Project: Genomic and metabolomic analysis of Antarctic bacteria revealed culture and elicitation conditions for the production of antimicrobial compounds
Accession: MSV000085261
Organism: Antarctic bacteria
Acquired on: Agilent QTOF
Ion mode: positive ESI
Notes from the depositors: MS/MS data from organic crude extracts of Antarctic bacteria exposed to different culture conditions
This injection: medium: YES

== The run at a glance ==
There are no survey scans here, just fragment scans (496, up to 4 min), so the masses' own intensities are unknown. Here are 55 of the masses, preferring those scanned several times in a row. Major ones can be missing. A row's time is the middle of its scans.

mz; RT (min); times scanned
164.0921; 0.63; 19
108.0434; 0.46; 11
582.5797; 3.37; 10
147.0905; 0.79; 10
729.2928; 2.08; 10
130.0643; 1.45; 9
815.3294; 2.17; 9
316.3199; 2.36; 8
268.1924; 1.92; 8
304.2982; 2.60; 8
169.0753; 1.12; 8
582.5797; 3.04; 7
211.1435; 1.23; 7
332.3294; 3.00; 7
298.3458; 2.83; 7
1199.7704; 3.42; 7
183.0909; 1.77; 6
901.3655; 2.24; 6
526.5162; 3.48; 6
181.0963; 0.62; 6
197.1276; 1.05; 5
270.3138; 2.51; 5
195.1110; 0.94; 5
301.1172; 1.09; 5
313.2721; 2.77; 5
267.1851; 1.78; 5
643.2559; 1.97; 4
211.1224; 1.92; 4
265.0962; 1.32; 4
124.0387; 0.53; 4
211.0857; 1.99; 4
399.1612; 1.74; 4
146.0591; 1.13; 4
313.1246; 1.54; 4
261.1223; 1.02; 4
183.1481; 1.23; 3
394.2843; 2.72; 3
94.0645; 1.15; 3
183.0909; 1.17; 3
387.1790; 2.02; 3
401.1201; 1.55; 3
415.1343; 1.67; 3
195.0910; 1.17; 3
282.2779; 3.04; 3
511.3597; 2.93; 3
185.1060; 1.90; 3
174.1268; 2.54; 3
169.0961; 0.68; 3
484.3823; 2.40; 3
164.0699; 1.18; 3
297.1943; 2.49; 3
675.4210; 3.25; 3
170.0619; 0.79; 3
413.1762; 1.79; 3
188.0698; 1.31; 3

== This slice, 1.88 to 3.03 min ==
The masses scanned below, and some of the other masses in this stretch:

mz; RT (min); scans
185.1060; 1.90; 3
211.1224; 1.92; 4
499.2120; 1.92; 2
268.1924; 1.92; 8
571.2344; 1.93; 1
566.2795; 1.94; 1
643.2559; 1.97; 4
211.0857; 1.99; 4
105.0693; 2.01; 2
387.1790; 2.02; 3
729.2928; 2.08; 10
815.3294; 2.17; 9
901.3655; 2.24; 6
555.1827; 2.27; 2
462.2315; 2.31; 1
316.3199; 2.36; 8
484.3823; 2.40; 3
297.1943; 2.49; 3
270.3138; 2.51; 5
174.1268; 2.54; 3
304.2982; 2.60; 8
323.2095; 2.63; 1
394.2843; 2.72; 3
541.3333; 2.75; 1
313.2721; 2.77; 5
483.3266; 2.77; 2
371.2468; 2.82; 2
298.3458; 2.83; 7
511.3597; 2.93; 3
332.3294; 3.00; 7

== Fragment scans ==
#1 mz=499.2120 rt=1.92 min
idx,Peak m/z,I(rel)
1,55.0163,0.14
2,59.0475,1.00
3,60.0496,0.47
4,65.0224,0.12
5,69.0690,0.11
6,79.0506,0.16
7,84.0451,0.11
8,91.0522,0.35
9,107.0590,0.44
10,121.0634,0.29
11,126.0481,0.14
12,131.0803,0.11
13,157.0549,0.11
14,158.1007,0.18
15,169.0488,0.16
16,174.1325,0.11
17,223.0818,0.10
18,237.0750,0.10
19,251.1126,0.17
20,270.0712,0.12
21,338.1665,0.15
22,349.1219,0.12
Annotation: Fragments with one fitting formula: 84.0451 C4H6NO+, 69.0690 C5H9+, 59.0475 C3H7O+, 55.0163 C3H3O+.

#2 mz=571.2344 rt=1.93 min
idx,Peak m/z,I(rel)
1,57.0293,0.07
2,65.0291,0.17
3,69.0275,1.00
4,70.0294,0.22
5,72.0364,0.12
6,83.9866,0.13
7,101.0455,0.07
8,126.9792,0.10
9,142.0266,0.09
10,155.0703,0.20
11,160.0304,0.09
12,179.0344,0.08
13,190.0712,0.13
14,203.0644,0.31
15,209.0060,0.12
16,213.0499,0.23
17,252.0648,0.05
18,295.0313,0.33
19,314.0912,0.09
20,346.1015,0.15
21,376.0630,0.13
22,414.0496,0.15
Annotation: The ion is C25H40NaO13+. Another ion of the same compound would help confirm this. Some main peaks are unassigned, so the spectrum may be mixed.

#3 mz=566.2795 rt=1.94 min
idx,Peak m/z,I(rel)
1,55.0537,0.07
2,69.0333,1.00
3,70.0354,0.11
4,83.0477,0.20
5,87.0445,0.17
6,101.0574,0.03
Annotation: Fragments with one fitting formula: 87.0445 C4H7O2+, 55.0537 C4H7+.

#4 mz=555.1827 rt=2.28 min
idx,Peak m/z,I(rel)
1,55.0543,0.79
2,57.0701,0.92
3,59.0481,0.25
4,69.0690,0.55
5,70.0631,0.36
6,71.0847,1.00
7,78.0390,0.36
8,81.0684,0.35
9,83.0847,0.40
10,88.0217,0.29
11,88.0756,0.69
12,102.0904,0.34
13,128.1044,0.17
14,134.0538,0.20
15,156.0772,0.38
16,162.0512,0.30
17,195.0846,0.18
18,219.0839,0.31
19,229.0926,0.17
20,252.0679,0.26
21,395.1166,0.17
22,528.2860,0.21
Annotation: Fragments with one fitting formula: 88.0756 C4H10NO+, 83.0847 C6H11+, 71.0847 C5H11+, 69.0690 C5H9+, 59.0481 C3H7O+, 57.0701 C4H9+, 55.0543 C4H7+.

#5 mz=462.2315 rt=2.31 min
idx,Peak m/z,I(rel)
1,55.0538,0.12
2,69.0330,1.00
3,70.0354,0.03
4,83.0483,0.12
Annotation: Formula candidates: C21H36NO10+ 0.34. Fragments with one fitting formula: 55.0538 C4H7+.

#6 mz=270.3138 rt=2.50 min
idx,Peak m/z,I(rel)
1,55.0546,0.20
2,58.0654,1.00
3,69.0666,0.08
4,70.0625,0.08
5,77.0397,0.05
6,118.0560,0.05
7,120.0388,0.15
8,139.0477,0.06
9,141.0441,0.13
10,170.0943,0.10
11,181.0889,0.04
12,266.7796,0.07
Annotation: Best ion formula, uncertain: C18H40N+. Estimated probability 0.89. Likely class: Organonitrogen compounds.
Peak assignments: 55.0546 = C4H7+; 58.0654 = C3H8N+

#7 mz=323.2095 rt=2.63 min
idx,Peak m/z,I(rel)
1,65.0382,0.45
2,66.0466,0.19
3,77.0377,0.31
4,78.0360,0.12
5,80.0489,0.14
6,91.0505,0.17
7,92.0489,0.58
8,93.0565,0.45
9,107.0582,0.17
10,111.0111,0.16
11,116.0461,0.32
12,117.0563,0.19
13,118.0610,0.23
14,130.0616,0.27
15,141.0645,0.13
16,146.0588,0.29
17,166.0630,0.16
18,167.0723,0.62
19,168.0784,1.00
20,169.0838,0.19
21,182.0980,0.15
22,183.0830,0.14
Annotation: No annotation.

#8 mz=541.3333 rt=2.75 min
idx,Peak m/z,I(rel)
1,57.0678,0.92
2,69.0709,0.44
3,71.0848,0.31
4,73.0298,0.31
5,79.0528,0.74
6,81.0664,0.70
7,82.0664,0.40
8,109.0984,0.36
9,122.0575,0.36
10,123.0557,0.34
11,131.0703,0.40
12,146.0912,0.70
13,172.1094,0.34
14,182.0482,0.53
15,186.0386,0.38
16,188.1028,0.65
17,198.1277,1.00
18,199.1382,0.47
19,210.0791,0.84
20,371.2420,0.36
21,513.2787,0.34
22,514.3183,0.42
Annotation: Fragments with one fitting formula: 82.0664 C5H8N+, 73.0298 C3H5O2+, 71.0848 C5H11+, 69.0709 C5H9+.

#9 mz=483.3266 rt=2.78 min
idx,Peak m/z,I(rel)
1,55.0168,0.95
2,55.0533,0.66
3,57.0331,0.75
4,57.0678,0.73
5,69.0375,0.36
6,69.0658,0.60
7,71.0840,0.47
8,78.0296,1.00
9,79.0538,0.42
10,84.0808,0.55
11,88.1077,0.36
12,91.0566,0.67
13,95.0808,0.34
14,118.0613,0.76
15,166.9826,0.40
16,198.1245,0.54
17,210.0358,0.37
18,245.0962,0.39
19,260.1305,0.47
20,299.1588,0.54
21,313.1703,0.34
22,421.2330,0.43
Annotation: Fragments with one fitting formula: 84.0808 C5H10N+, 71.0840 C5H11+, 57.0331 C3H5O+, 55.0533 C4H7+, 55.0168 C3H3O+.

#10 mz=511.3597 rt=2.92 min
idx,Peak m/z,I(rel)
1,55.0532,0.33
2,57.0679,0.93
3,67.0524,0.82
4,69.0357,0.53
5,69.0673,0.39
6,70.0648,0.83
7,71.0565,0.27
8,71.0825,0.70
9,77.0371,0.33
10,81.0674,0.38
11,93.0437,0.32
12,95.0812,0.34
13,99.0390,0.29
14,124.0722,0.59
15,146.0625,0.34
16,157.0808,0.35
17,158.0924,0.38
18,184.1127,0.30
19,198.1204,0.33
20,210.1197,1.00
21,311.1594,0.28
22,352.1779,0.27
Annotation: Fragments with one fitting formula: 70.0648 C4H8N+, 55.0532 C4H7+.

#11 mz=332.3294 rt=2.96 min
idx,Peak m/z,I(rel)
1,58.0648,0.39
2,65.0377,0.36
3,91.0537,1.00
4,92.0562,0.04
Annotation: Likely Benzyl-dimethyl-tetradecylammonium, CCCCCCCCCCCCCC[N+](C)(C)Cc1ccccc1 or a close isomer (C23H42N, [M]+). Estimated probability 0.89.
Peak assignments: 58.0648 = C3H8N+; 65.0377 = C5H5+; 91.0537 = C7H7+

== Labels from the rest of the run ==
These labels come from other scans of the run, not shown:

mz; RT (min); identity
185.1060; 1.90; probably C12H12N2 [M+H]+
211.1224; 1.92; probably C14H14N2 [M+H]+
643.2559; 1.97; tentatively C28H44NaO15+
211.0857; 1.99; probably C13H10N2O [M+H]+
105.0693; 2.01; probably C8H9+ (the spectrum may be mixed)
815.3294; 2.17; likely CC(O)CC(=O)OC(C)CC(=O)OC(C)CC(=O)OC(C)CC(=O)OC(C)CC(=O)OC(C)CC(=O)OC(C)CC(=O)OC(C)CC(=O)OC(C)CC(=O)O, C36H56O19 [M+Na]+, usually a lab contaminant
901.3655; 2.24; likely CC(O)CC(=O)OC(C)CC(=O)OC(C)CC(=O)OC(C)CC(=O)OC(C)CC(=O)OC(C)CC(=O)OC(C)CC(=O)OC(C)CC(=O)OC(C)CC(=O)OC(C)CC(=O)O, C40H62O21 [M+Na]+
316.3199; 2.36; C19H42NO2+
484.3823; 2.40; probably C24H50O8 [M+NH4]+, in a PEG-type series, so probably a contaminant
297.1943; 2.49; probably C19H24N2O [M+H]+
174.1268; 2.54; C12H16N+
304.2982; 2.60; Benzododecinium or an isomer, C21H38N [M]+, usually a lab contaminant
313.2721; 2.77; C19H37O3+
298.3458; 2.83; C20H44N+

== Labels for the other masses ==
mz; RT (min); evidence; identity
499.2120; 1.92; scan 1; no label
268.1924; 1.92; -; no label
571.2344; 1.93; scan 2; probably C25H40NaO13+ (the spectrum may be mixed)
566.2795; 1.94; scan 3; no label
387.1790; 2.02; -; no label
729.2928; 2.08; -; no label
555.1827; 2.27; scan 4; no label
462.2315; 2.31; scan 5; no label
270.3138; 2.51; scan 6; tentatively C18H40N+
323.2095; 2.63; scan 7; no label
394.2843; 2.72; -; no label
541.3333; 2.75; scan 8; no label
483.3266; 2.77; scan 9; no label
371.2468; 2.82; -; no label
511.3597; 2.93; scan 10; no label
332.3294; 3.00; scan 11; likely Benzyl-dimethyl-tetradecylammonium or an isomer, C23H42N [M]+, usually a lab contaminant